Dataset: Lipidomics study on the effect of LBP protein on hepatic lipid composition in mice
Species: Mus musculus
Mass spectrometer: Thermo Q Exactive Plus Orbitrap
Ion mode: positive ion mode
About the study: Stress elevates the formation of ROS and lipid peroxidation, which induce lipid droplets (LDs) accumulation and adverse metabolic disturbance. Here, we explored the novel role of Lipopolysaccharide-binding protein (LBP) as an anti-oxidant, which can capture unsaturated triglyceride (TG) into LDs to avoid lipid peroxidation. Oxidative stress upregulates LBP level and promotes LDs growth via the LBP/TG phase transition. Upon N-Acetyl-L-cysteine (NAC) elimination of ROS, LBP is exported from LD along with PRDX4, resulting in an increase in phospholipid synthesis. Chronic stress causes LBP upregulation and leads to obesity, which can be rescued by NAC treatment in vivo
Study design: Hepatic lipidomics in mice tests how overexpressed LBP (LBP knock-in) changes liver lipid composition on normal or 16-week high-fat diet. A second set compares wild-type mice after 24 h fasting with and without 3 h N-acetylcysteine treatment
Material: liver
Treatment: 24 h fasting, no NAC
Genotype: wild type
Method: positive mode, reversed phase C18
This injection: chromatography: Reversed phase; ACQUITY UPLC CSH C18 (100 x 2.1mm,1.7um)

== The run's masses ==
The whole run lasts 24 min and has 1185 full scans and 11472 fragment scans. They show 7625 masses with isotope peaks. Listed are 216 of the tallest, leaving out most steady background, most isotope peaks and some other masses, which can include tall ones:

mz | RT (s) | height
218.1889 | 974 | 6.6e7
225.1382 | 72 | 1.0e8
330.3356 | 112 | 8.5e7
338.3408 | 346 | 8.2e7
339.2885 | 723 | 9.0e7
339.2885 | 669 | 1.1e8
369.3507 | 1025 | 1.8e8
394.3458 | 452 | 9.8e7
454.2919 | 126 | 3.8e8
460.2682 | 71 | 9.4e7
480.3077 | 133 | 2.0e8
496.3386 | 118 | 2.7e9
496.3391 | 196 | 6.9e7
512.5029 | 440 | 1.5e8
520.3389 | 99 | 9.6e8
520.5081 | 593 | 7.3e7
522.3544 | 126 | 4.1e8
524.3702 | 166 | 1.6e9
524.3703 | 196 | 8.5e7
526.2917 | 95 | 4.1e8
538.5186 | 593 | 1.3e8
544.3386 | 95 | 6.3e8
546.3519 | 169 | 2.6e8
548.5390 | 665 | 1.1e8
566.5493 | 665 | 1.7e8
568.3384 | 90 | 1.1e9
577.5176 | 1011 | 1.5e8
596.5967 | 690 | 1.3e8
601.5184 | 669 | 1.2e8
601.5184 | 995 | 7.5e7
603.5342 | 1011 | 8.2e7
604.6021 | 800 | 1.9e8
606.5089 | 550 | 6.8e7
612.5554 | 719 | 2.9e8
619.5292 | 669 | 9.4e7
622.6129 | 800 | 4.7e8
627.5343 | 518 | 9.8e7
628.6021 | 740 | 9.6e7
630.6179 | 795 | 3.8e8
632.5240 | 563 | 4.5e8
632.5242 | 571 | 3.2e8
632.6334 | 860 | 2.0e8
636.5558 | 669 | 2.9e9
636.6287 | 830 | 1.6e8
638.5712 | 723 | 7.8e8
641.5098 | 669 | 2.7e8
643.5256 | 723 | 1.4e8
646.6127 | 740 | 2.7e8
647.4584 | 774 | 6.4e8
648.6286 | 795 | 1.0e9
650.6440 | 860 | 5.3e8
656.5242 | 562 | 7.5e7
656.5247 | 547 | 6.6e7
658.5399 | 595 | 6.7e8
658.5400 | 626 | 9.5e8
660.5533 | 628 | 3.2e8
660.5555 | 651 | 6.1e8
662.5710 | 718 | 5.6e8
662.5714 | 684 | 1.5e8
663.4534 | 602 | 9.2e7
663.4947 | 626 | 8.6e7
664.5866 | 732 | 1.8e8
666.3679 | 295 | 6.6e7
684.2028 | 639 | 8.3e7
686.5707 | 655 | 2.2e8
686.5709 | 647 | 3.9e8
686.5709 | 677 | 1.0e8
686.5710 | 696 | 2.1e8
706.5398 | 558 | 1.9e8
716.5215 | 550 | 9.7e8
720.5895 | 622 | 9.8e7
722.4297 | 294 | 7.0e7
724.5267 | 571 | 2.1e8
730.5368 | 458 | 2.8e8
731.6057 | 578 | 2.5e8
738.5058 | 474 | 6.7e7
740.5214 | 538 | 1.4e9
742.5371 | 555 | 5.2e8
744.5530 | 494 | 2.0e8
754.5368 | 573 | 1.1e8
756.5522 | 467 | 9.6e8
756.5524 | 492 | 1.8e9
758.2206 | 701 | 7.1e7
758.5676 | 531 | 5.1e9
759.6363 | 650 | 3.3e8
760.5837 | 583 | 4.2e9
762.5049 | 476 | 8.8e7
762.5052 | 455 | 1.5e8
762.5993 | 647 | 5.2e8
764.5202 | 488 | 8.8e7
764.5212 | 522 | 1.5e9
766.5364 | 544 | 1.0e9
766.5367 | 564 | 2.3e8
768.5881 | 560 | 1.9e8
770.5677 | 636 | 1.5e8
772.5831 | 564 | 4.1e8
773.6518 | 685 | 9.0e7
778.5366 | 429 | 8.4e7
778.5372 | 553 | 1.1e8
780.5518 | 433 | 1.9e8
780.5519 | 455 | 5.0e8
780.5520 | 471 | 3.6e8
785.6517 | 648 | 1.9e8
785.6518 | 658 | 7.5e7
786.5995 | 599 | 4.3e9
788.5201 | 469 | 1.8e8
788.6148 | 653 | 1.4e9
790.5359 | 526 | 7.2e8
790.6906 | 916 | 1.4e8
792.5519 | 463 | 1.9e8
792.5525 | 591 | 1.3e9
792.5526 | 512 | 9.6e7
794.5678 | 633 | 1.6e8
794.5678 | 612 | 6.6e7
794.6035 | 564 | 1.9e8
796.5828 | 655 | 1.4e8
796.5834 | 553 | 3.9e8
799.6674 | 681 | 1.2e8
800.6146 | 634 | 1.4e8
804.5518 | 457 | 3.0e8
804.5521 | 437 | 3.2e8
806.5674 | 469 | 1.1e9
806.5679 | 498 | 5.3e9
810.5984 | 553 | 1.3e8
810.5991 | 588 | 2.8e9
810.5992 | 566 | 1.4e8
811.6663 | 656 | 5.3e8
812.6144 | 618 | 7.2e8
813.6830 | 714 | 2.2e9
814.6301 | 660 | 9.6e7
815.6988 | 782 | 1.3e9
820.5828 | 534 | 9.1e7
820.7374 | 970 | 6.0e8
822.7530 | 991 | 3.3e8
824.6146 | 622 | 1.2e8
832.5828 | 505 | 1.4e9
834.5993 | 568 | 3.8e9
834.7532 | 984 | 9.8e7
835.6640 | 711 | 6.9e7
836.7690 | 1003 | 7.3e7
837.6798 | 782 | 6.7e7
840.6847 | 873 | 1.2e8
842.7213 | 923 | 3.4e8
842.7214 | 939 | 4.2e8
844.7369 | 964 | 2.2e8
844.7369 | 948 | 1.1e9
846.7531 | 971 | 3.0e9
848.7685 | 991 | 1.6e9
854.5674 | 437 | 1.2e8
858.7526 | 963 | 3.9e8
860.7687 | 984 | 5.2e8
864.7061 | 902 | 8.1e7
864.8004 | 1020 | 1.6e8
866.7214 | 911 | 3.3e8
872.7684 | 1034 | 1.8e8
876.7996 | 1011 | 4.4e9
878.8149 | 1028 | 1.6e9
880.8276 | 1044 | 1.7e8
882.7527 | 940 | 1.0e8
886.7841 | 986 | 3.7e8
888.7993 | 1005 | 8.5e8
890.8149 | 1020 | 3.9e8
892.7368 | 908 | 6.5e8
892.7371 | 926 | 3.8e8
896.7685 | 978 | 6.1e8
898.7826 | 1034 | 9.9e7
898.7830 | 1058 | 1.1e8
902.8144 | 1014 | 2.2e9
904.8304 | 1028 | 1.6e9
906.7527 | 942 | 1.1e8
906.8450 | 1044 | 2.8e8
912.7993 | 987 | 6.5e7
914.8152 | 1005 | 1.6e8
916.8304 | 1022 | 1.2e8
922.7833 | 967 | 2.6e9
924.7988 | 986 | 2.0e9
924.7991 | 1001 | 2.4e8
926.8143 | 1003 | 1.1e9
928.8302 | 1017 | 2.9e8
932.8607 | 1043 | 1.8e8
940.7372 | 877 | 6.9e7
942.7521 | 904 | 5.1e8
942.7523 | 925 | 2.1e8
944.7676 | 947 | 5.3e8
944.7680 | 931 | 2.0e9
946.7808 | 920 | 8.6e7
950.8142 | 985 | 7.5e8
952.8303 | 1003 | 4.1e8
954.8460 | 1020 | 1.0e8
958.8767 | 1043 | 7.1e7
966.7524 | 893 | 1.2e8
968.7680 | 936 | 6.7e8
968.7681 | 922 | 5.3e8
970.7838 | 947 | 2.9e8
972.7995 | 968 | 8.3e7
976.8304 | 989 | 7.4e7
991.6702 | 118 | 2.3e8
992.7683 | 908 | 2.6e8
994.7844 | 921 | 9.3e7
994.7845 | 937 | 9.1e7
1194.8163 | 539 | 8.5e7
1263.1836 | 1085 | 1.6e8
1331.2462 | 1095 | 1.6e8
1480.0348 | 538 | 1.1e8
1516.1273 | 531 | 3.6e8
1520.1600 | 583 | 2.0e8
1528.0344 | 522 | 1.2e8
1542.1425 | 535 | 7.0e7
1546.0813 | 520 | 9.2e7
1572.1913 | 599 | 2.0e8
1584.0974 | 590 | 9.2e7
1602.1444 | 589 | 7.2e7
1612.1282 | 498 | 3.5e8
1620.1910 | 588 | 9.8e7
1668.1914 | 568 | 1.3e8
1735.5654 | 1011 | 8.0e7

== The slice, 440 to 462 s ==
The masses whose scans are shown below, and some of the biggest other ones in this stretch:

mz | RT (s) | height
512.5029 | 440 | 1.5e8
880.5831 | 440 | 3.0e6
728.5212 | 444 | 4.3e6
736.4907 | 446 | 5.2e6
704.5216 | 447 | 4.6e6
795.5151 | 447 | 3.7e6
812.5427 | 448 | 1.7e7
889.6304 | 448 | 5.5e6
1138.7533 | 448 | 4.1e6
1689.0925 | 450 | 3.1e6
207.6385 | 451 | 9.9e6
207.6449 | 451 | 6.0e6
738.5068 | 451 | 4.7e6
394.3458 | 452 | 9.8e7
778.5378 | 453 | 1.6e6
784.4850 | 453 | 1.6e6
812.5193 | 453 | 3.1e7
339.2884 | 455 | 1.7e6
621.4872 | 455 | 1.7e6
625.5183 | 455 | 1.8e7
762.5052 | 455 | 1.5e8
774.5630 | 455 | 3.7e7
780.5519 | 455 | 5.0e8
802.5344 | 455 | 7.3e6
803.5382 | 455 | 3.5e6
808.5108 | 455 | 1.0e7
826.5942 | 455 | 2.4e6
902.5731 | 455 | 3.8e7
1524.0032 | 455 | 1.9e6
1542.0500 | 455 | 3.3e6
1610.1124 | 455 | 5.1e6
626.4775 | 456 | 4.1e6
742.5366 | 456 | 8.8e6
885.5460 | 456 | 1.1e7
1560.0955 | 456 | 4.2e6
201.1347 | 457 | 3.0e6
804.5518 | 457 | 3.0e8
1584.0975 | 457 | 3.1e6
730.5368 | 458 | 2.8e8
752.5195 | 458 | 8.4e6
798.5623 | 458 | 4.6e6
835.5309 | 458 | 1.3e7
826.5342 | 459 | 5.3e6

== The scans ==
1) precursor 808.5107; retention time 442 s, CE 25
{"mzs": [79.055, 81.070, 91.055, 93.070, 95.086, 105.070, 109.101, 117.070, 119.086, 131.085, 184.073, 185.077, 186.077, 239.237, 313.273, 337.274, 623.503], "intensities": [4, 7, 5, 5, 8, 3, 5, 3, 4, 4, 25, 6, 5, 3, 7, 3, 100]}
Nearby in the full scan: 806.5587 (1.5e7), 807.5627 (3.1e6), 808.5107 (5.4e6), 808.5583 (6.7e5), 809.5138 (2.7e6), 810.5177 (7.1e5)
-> PS 38:6, C44H74NO10P, [M+H]+; phosphatidylserine by its class-specific fragments.
Peaks: 81.070 C6H9+; 91.055 C7H7+; 93.070 C7H9+; 95.086 C7H11+; 109.101 C8H13+; 131.085 C10H11+; 313.273 C19H37O3+

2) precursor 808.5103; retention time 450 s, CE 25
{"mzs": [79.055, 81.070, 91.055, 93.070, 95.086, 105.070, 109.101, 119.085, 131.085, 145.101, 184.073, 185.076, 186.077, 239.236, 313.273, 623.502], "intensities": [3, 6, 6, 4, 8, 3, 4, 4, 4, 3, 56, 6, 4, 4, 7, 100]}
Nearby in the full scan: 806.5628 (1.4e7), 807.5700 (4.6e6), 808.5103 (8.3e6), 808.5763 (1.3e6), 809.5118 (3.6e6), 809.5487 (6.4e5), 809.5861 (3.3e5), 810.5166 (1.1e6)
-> Level 3: PS 38:6 | C44H74NO10P | [M+H]+.
Peaks: 81.070 C6H9+; 91.055 C7H7+; 93.070 C7H9+; 95.086 C7H11+; 109.101 C8H13+; 313.273 C19H37O3+

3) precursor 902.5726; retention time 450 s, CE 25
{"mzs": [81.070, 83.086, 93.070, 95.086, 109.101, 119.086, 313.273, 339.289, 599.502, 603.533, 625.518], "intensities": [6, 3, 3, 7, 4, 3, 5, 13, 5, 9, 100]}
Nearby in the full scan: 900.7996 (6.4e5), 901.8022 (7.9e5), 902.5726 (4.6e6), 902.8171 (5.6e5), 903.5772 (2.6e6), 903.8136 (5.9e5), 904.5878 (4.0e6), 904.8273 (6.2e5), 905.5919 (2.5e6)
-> Lipid: PI 38:5 (C47H81O13P, [M+NH4]+).
Peaks: 81.070 C6H9+; 95.086 C7H11+; 313.273 C19H37O3+; 339.289 C21H39O3+; 599.502 C39H67O4+; 603.533 C39H71O4+

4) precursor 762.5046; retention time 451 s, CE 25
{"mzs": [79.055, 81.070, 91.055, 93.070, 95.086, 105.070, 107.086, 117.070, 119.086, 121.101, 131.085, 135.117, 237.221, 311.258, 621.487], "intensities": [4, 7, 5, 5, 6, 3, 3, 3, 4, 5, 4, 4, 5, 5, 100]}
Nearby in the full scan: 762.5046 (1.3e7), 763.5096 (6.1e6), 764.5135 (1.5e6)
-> phosphatidylethanolamine; PE 38:7; C43H72NO8P; [M+H]+.
Peaks: 79.055 C6H7+; 81.070 C6H9+; 91.055 C7H7+; 93.070 C7H9+; 95.086 C7H11+; 121.101 C9H13+; 237.221 C16H29O+; 311.258 C19H35O3+

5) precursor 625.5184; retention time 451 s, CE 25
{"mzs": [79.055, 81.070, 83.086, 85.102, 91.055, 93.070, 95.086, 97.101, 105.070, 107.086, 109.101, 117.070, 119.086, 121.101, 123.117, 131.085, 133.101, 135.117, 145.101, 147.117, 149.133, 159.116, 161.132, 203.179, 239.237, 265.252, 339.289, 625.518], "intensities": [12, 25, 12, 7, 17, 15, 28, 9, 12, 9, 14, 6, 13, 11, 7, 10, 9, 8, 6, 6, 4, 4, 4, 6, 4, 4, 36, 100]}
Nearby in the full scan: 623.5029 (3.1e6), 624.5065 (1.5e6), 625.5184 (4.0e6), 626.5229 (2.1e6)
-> Elutes with scan 3, which has this ion among its fragments, so it may be a piece broken off in the ion source. From this scan alone: Ion formula C41H69O4+; adduct and structure open. (p = 0.98).
Peaks: 79.055 C6H7+; 81.070 C6H9+; 83.086 C6H11+; 85.102 C6H13+; 91.055 C7H7+; 93.070 C7H9+; 95.086 C7H11+; 97.101 C7H13+; 105.070 C8H9+; 107.086 C8H11+; 109.101 C8H13+; 117.070 C9H9+; 119.086 C9H11+; 121.101 C9H13+; 123.117 C9H15+; 131.085 C10H11+; 133.101 C10H13+; 135.117 C10H15+; 145.101 C11H13+; 147.117 C11H15+; 149.133 C11H17+; 159.116 C12H15+; 161.132 C12H17+; 203.179 C15H23+; 239.237 C16H31O+; 265.252 C18H33O+; 339.289 C21H39O3+; 625.518 C41H69O4+ (precursor)

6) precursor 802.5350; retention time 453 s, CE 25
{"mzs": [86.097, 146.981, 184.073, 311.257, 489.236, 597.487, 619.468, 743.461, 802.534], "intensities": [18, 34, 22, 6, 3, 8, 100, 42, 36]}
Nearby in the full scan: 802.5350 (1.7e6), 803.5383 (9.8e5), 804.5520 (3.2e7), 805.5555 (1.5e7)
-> Likely formula C44H78NO8P ([M+Na]+, ion C44H78NNaO8P+). (p = 0.96).
Peaks: 86.097 C5H12N+; 146.981 C2H5NaO4P+; 743.461 C41H69NaO8P+ (loss of C3H9N); 802.534 C44H78NNaO8P+ (precursor)

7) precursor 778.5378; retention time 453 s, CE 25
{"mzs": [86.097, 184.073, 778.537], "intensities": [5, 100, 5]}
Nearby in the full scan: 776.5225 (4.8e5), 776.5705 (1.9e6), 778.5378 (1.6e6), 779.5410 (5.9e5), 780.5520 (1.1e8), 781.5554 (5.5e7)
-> Level 3: PC 36:6 | C44H76NO8P | [M+H]+.
Peaks: 86.097 C5H12N+; 184.073 C5H15NO4P+; 778.537 C44H77NO8P+ (precursor)

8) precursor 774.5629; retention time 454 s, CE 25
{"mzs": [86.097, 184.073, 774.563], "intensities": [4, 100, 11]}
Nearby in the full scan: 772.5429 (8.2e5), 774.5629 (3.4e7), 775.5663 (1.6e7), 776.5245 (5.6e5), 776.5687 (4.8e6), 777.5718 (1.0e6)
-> Probably PC 34:2;O, C42H80NO9P, as [M+H]+. (p = 0.86).
Peaks: 184.073 C5H15NO4P+; 774.563 C42H81NO9P+ (precursor)

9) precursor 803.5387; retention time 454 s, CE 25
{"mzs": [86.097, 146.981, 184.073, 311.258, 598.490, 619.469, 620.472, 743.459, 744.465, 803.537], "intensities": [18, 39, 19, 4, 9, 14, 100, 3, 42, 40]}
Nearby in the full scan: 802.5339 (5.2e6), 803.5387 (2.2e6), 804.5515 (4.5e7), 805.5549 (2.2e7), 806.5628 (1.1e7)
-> [M+Na]+ of PC 36:5, C44H78NO8P. The selected precursor is its M+1 isotope peak. (p = 0.92)

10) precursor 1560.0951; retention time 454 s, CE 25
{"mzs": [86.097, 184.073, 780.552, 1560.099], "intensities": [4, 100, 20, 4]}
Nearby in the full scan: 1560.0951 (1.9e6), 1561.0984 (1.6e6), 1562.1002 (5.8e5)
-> Appears at about the same time as scan 6, and the two masses fit one molecule, C44H78NO8P, as [M+Na]+ there and [2M+H]+ here. [2M+H]+ of PC 36:5, C44H78NO8P. This ion alone may not settle the call. (p = 0.92).
Peaks: 184.073 C5H15NO4P+; 1560.099 C88H157N2O16P2+ (precursor)

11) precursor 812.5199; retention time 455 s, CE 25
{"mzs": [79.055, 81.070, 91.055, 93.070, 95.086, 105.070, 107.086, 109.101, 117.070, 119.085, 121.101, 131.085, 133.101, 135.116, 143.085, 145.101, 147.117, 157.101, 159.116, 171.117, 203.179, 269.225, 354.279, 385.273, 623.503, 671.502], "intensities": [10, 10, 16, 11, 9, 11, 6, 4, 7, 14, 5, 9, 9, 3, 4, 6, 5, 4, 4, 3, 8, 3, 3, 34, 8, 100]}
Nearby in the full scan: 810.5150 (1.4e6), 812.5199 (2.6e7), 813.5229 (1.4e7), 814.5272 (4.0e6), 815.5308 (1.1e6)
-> Appears at about the same time as scan 8, and together they fit one molecule, C42H80NO9P, as [M+H]+ there and [M+K]+ here. Probably PC 34:2;O, C42H80NO9P, as [M+K]+. This ion alone may not settle the call. (p = 0.78).
Peaks: 79.055 C6H7+; 81.070 C6H9+; 91.055 C7H7+; 93.070 C7H9+; 95.086 C7H11+; 105.070 C8H9+; 107.086 C8H11+; 117.070 C9H9+; 119.085 C9H11+; 121.101 C9H13+; 131.085 C10H11+; 133.101 C10H13+; 143.085 C11H11+; 145.101 C11H13+; 147.117 C11H15+; 157.101 C12H13+; 203.179 C15H23+

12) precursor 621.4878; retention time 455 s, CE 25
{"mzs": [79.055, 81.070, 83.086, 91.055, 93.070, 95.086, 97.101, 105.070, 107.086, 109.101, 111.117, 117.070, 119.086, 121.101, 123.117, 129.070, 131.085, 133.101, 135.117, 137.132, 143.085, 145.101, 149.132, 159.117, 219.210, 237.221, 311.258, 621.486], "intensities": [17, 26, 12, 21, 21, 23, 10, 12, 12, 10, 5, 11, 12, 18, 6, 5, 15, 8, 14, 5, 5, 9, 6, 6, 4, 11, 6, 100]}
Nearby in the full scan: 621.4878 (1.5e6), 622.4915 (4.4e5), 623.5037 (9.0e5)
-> Likely formula C41H66O5 ([M+H-H2O]+, ion C41H65O4+). (p = 0.94).
Peaks: 79.055 C6H7+; 81.070 C6H9+; 83.086 C6H11+; 91.055 C7H7+; 93.070 C7H9+; 95.086 C7H11+; 97.101 C7H13+; 105.070 C8H9+; 107.086 C8H11+; 109.101 C8H13+; 111.117 C8H15+; 117.070 C9H9+; 119.086 C9H11+; 121.101 C9H13+; 123.117 C9H15+; 129.070 C10H9+; 131.085 C10H11+; 133.101 C10H13+; 135.117 C10H15+; 137.132 C10H17+; 143.085 C11H11+; 145.101 C11H13+; 149.132 C11H17+; 159.117 C12H15+; 219.210 C16H27+; 237.221 C16H29O+; 311.258 C19H35O3+; 621.486 C41H65O4+ (precursor)

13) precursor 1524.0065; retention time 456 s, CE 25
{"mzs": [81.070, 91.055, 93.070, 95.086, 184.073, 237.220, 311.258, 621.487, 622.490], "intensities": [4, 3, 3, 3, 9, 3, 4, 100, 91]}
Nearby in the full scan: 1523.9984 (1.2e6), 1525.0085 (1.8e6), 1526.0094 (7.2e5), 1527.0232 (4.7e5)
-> Appears at about the same time as scan 4, and the two masses fit one molecule, C43H72NO8P, as [M+H]+ there and [2M+H]+ here. That would make the ion C86H145N2O16P2+.

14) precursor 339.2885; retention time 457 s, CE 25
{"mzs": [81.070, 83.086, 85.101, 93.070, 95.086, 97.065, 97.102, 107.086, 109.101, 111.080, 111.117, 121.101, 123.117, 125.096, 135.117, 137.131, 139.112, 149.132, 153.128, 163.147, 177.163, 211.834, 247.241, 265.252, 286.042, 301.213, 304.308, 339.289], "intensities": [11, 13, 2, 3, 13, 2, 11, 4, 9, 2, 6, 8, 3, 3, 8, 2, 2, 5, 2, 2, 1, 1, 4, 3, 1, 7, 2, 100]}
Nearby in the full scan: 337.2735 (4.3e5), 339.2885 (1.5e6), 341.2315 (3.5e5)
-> Ion formula C21H39O3+; adduct and structure open. (p = 1.00). Likely class: Glycerolipids. Possibly formed in the source.
Peaks: 81.070 C6H9+; 83.086 C6H11+; 85.101 C6H13+; 93.070 C7H9+; 95.086 C7H11+; 97.065 C6H9O+; 97.102 C7H13+; 107.086 C8H11+; 109.101 C8H13+; 111.080 C7H11O+; 111.117 C8H15+; 121.101 C9H13+; 123.117 C9H15+; 125.096 C8H13O+; 135.117 C10H15+; 139.112 C9H15O+; 149.132 C11H17+; 153.128 C10H17O+; 177.163 C13H21+; 339.289 C21H39O3+ (precursor)

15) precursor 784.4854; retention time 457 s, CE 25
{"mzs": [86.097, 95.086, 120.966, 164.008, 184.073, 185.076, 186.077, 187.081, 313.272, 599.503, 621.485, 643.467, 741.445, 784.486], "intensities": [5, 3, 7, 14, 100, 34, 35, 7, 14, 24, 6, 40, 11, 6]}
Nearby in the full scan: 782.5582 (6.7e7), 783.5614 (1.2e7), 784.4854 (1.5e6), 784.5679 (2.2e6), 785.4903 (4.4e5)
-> Elutes with scan 4, and the two masses fit one molecule, C43H72NO8P, as [M+H]+ there and [M+Na]+ here. The ion is then C43H72NNaO8P+.
Peaks: 86.097 C5H12N+; 164.008 C2H8NNaO4P+; 186.077 C8H12NO4+; 741.445 C41H67NaO8P+ (loss of C2H5N); 784.486 C43H72NNaO8P+ (precursor)

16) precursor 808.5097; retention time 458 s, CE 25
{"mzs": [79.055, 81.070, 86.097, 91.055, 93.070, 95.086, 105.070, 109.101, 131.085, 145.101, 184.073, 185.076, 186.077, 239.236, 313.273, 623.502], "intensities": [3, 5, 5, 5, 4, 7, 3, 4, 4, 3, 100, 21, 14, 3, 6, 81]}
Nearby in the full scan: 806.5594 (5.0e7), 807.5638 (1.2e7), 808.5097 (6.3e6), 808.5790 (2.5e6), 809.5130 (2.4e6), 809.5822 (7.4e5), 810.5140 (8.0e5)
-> phosphatidylserine; PS 38:6; C44H74NO10P; [M+H]+.
Peaks: 81.070 C6H9+; 91.055 C7H7+; 93.070 C7H9+; 95.086 C7H11+; 313.273 C19H37O3+

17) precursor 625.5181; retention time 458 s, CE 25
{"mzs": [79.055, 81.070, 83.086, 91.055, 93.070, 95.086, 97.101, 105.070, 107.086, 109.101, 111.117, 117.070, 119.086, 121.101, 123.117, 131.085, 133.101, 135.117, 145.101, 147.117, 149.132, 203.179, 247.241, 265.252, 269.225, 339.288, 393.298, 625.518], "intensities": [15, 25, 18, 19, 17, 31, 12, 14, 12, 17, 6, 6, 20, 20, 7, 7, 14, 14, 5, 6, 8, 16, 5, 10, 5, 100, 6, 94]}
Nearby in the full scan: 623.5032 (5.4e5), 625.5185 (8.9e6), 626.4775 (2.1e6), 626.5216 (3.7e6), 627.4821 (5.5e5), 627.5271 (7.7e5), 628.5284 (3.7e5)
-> Comes out with scan 3, whose fragments include this mass, so it may be a piece broken off in the ion source. Going by this scan only: Ion formula C41H69O4+; adduct and structure open. (p = 0.98).
Peaks: 79.055 C6H7+; 81.070 C6H9+; 83.086 C6H11+; 91.055 C7H7+; 93.070 C7H9+; 95.086 C7H11+; 97.101 C7H13+; 105.070 C8H9+; 107.086 C8H11+; 109.101 C8H13+; 111.117 C8H15+; 117.070 C9H9+; 119.086 C9H11+; 121.101 C9H13+; 123.117 C9H15+; 131.085 C10H11+; 133.101 C10H13+; 135.117 C10H15+; 145.101 C11H13+; 147.117 C11H15+; 149.132 C11H17+; 203.179 C15H23+; 265.252 C18H33O+; 625.518 C41H69O4+ (precursor)

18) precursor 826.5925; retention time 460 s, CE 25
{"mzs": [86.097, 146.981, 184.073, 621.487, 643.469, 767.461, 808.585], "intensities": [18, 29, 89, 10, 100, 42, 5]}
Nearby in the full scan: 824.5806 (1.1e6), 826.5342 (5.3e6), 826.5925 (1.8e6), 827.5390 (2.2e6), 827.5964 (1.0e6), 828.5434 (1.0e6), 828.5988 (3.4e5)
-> Probably PC 38:4;O, C46H84NO9P, as [M+H]+. (p = 0.77) The spectrum may be mixed.
Peaks: 86.097 C5H12N+; 184.073 C5H15NO4P+; 621.487 C34H70O7P+; 643.469 C36H68O7P+; 808.585 C46H83NO8P+ (loss of H2O)

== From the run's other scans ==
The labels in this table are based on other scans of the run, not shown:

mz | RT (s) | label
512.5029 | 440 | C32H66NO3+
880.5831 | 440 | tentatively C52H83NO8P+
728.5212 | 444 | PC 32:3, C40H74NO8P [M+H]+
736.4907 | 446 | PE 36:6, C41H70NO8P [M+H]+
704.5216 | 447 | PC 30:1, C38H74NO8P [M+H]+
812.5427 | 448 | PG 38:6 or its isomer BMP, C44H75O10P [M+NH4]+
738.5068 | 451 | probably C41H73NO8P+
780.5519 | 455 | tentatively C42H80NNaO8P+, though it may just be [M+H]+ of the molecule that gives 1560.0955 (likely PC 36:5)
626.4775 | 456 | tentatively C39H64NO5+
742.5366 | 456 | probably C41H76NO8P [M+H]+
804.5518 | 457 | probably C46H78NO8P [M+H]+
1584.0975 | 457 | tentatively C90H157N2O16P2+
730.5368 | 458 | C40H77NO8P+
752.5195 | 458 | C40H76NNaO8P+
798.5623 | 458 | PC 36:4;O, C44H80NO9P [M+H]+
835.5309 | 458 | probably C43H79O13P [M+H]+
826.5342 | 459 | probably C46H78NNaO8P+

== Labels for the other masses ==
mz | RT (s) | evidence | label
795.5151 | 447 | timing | probably [M+H]+ of the molecule that gives 812.5427 (PG 38:6 or its isomer BMP)
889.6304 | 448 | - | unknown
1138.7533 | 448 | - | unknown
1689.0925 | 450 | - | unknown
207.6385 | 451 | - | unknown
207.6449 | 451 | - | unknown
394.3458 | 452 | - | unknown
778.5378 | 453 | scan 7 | PC 36:6, C44H76NO8P [M+H]+
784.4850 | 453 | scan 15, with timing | probably [M+Na]+ of the molecule that gives 762.5052 (PE 38:7)
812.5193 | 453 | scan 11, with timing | probably [M+K]+ of the molecule that gives 774.5630 (likely PC 34:2;O)
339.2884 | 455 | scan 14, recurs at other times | C21H39O3+ (perhaps background, or a peak's tail)
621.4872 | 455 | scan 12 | probably C41H66O5 [M+H-H2O]+
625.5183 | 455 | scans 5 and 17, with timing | C41H69O4+, probably an in-source fragment of the molecule that gives 902.5731 (PI 38:5)
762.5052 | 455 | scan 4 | PE 38:7, C43H72NO8P [M+H]+
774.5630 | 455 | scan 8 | likely PC 34:2;O, C42H80NO9P [M+H]+
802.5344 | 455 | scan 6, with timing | probably [M+Na]+ of the molecule that gives 1560.0955 (likely PC 36:5)
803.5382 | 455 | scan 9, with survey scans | probably an isotope peak of 802.5344
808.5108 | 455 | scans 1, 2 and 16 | PS 38:6, C44H74NO10P [M+H]+
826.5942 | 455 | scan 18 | likely PC 38:4;O, C46H84NO9P [M+H]+ (the spectrum may be mixed)
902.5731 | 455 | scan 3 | PI 38:5, C47H81O13P [M+NH4]+
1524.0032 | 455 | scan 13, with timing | probably [2M+H]+ of the molecule that gives 762.5052 (PE 38:7)
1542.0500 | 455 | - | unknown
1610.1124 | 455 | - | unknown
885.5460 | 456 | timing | probably [M+H]+ of the molecule that gives 902.5731 (PI 38:5)
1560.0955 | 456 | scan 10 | likely PC 36:5, C44H78NO8P [2M+H]+
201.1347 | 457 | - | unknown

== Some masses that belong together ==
- At 448 s, 2 masses probably come from one molecule, PG 38:6 or its isomer BMP (C44H75O10P): 812.5427 [M+NH4]+ and 795.5151 [M+H]+.
- At 455 s, 3 masses probably come from one molecule, PE 38:7 (C43H72NO8P): 762.5052 [M+H]+, 784.4850 [M+Na]+ and 1524.0032 [2M+H]+.
- At 455 s, 3 masses probably come from one molecule, PI 38:5 (C47H81O13P): 902.5731 [M+NH4]+, 885.5460 [M+H]+ and 625.5183 fragment.
- At 455 s, 2 masses probably come from one molecule, likely PC 34:2;O (C42H80NO9P): 774.5630 [M+H]+ and 812.5193 [M+K]+.
- At 456 s, 2 masses probably come from one molecule, likely PC 36:5 (C44H78NO8P): 1560.0955 [2M+H]+ and 802.5344 [M+Na]+.